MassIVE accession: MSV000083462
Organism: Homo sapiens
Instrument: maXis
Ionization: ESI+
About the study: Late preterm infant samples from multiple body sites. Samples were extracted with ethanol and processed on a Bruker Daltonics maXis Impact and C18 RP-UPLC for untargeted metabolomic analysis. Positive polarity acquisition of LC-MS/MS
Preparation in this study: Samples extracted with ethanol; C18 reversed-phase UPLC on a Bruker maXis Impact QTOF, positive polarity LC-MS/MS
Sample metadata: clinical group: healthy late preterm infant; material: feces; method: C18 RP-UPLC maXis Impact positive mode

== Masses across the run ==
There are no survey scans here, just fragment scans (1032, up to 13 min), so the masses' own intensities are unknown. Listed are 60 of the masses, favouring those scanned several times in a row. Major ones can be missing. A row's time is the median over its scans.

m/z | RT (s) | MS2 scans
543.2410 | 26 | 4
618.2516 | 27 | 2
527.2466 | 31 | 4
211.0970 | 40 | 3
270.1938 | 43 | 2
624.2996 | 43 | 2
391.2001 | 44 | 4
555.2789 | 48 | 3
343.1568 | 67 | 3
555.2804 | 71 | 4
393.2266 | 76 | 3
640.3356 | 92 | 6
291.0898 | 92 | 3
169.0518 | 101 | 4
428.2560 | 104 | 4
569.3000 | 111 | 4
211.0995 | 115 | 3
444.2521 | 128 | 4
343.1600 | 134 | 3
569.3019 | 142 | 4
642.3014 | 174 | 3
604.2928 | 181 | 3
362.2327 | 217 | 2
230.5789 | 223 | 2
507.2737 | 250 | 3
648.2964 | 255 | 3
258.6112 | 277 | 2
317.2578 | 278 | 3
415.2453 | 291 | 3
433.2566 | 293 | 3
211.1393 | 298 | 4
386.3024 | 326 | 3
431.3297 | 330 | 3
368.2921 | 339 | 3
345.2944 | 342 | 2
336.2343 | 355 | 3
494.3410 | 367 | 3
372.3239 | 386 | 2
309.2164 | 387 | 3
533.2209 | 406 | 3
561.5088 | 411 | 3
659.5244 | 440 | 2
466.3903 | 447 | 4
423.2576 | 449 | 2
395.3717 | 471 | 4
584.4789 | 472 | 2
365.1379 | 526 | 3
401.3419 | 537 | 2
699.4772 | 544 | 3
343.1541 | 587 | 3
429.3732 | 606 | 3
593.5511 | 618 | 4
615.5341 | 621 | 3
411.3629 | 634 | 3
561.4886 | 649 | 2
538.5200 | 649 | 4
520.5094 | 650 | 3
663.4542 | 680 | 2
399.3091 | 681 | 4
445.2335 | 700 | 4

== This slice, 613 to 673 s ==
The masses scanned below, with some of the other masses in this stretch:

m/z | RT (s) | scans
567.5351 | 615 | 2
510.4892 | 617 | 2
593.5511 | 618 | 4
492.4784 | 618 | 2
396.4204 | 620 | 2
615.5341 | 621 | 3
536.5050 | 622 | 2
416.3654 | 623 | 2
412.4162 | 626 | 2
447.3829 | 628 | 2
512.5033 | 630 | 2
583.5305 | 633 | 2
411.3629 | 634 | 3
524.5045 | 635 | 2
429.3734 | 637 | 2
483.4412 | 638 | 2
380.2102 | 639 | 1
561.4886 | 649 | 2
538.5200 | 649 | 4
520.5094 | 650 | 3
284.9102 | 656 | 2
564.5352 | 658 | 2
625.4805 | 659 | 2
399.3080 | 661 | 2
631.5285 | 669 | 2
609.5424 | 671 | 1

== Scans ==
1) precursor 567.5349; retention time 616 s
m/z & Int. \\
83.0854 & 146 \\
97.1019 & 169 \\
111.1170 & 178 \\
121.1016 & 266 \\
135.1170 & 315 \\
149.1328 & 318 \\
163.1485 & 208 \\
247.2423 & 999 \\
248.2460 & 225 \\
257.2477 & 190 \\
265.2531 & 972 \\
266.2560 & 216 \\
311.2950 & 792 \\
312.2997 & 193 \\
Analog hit: DG 34:1 | [M+H]+ | delta -27.9949 | -CO. Likely C36H70O4, observed as [M+H]+. The scaffold is a hypothesis.
Peak assignments: 83.0854 C6H11+; 97.1019 C7H13+; 111.1170 C8H15+; 121.1016 C9H13+; 135.1170 C10H15+; 149.1328 C11H17+; 163.1485 C12H19+; 247.2423 C18H31+; 257.2477 C16H33O2+; 265.2531 C18H33O+; 311.2950 C20H39O2+

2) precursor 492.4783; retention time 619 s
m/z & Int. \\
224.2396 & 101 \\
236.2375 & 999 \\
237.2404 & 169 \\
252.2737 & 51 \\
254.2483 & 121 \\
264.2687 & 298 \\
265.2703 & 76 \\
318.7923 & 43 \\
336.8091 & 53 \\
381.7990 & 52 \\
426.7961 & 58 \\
A weak lead: Cer 32:1;O2, C32H63NO3, [M+H-H2O]+. This ion alone may not settle the call.
Peak assignments: 224.2396 C15H30N+; 236.2375 C16H30N+; 254.2483 C16H32NO+; 264.2687 C18H34N+

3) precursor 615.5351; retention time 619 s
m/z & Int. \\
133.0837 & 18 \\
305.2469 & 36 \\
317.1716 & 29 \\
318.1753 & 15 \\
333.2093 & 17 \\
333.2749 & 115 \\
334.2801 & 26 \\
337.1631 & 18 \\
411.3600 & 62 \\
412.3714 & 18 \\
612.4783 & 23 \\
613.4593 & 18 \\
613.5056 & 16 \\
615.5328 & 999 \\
[M+Na]+ of C38H72O4; a weak lead is ethyl 12-[(Z)-octadec-9-enoyl]oxyoctadecanoate, CCCCCCCCC=CCCCCCCCC(=O)OC(CCCCCC)CCCCCCCCCCC(=O)OCC or something close to it. Likely class: Fatty Acyls. This ion alone may not settle the call.
Peak assignments: 333.2749 C20H38NaO2+; 411.3600 C27H48NaO+; 615.5328 C38H72NaO4+ precursor

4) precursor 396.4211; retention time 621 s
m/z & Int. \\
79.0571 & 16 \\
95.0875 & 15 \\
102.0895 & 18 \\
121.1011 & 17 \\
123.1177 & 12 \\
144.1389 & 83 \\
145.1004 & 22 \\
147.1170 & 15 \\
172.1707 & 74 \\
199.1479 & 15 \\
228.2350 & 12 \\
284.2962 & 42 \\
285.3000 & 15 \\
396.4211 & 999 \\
C26H54NO+; most likely C26H53NO as [M+H]+. No structure assigned.
Peak assignments: 95.0875 C7H11+; 121.1011 C9H13+; 123.1177 C9H15+; 144.1389 C8H18NO+; 172.1707 C10H22NO+; 228.2350 C14H30NO+; 284.2962 C18H38NO+; 396.4211 C26H54NO+ precursor
Structure candidates for C26H53NO [M+H]+, most likely first: N-octadecyloctanamide, CCCCCCCCCCCCCCCCCCNC(=O)CCCCCCC (0.09); N-octyloctadecanamide, CCCCCCCCCCCCCCCCCC(=O)NCCCCCCCC (0.05); N-hexadecyldecanamide, CCCCCCCCCCCCCCCCNC(=O)CCCCCCCCC (0.03); not listed (0.83)

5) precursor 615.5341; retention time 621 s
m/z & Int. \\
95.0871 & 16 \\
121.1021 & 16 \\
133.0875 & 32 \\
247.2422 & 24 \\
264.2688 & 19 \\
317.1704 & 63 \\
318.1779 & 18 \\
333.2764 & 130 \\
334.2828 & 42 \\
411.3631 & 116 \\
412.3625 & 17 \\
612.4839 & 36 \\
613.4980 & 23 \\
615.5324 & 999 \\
[M+Na]+ of C38H72O4; a weak lead is ethyl 12-[(Z)-octadec-9-enoyl]oxyoctadecanoate, CCCCCCCCC=CCCCCCCCC(=O)OC(CCCCCC)CCCCCCCCCCC(=O)OCC or something close to it. Likely class: Fatty Acyls. This ion alone may not settle the call.
Peak assignments: 95.0871 C7H11+; 121.1021 C9H13+; 411.3631 C27H48NaO+; 615.5324 C38H72NaO4+ precursor

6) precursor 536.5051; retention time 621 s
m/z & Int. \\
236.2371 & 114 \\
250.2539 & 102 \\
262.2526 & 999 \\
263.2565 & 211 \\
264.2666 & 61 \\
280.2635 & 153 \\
A weak lead: Cer 34:2;O2, C34H65NO3, [M+H]+.
Peak assignments: 236.2371 C16H30N+; 250.2539 C17H32N+; 262.2526 C18H32N+; 264.2666 C18H34N+; 280.2635 C18H34NO+

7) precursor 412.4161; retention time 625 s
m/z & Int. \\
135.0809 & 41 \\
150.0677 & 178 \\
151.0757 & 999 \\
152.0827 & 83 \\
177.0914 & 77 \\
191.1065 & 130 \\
Formula C26H53NO2 ([M+H]+), rings plus double bonds: 1. No structure assigned.

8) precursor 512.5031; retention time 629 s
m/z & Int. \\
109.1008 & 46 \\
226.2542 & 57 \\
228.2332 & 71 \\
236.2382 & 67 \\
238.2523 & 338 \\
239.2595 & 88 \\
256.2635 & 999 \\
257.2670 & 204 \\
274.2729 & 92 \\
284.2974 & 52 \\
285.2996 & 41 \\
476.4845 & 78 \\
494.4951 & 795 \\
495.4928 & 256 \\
C32H66NO3+; most likely C32H65NO3 as [M+H]+. No structure assigned.
Peak assignments: 109.1008 C8H13+; 226.2542 C15H32N+; 228.2332 C14H30NO+; 236.2382 C16H30N+; 238.2523 C16H32N+; 256.2635 C16H34NO+; 274.2729 C16H36NO2+; 284.2974 C18H38NO+; 476.4845 C32H62NO+ (loss of 2 H2O); 494.4951 C32H64NO2+ (loss of H2O)

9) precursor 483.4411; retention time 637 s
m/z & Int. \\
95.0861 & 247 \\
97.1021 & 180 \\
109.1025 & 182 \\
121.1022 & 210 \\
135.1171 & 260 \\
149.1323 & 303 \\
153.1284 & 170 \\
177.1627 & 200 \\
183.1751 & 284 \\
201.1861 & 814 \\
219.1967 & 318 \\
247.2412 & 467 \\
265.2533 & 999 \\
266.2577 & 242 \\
C30H59O4+; most likely C30H58O4 as [M+H]+. No structure assigned. Likely class: Fatty Acyls.
Peak assignments: 95.0861 C7H11+; 97.1021 C7H13+; 109.1025 C8H13+; 121.1022 C9H13+; 135.1171 C10H15+; 149.1323 C11H17+; 153.1284 C10H17O+; 177.1627 C13H21+; 183.1751 C12H23O+; 201.1861 C12H25O2+; 219.1967 C12H27O3+; 247.2412 C18H31+; 265.2533 C18H33O+
Structure candidates for C30H58O4 [M+H]+, most likely first: 10-dodecanoyloxyoctadecanoic acid, CCCCCCCCCCCC(=O)OC(CCCCCCCC)CCCCCCCCC(=O)O (0.16); 12-dodecanoyloxyoctadecanoic acid, CCCCCCCCCCCC(=O)OC(CCCCCC)CCCCCCCCCCC(=O)O (0.08); 11-dodecanoyloxyoctadecanoic acid, CCCCCCCCCCCC(=O)OC(CCCCCCC)CCCCCCCCCC(=O)O (0.04); FAHFA 30:0, CCCCCCCCCCCC(=O)OC(CCCCCCCCC)CCCCCCCC(=O)O (0.04); 13-dodecanoyloxyoctadecanoic acid, CCCCCCCCCCCC(=O)OC(CCCCC)CCCCCCCCCCCC(=O)O (0.03); not listed (0.65)

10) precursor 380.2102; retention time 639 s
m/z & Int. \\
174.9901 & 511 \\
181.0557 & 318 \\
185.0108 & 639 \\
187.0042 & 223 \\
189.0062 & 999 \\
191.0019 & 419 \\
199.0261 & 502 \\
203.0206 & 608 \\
Reads as metal adduct ion.

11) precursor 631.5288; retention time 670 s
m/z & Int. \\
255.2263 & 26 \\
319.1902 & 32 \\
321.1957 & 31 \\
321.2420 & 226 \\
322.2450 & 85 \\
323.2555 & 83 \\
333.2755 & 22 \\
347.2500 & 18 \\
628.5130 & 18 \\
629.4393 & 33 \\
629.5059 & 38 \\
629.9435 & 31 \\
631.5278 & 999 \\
Ion formula probably C38H72NaO5+.
Peak assignments: 333.2755 C20H38NaO2+; 631.5278 C38H72NaO5+ precursor

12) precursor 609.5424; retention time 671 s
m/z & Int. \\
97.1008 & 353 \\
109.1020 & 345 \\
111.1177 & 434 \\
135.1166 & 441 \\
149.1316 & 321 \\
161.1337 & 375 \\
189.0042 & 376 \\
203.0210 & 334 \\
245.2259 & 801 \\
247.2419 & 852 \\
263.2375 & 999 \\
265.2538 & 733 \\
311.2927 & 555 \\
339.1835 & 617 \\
Ion formula probably C38H73O5+.
Peak assignments: 97.1008 C7H13+; 109.1020 C8H13+; 111.1177 C8H15+; 135.1166 C10H15+; 149.1316 C11H17+; 161.1337 C12H17+; 245.2259 C18H29+; 247.2419 C18H31+; 263.2375 C18H31O+; 265.2538 C18H33O+; 311.2927 C20H39O2+

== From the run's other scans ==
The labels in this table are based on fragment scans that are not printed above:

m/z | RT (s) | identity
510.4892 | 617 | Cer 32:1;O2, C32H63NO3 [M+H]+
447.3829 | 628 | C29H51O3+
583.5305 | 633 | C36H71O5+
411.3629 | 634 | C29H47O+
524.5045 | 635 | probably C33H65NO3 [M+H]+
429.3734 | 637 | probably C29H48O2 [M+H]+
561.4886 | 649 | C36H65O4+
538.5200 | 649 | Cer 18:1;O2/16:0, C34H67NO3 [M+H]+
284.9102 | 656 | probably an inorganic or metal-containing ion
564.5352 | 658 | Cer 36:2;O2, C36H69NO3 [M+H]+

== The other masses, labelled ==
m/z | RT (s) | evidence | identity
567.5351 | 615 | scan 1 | probably C36H70O4 [M+H]+
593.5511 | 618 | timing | probably [M+H]+ of the molecule that gives 615.5341 (C38H72O4)
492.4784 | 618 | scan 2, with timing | probably [M+H-H2O]+ of the molecule that gives 510.4892 (Cer 32:1;O2)
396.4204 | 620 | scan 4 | probably C26H53NO [M+H]+
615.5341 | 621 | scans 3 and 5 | tentatively ethyl 12-[(Z)-octadec-9-enoyl]oxyoctadecanoate or an isomer, C38H72O4 [M+Na]+
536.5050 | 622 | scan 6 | tentatively Cer 34:2;O2, C34H65NO3 [M+H]+
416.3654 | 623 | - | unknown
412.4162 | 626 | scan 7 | probably C26H53NO2 [M+H]+
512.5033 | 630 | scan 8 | probably C32H65NO3 [M+H]+
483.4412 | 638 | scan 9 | probably C30H58O4 [M+H]+
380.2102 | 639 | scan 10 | probably a metal adduct ion
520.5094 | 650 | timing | probably [M+H-H2O]+ of the molecule that gives 538.5200 (Cer 18:1;O2/16:0)
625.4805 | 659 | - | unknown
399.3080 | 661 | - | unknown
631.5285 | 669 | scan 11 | tentatively C38H72NaO5+
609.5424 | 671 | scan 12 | tentatively C38H73O5+

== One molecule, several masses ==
- At 617 s, 2 masses probably come from one molecule, Cer 32:1;O2 (C32H63NO3): 510.4892 [M+H]+ and 492.4784 [M+H-H2O]+.
- At 621 s, 2 masses probably come from one molecule, tentatively ethyl 12-[(Z)-octadec-9-enoyl]oxyoctadecanoate or an isomer (C38H72O4): 615.5341 [M+Na]+ and 593.5511 [M+H]+.
- At 649 s, 2 masses probably come from one molecule, Cer 18:1;O2/16:0 (C34H67NO3): 538.5200 [M+H]+ and 520.5094 [M+H-H2O]+.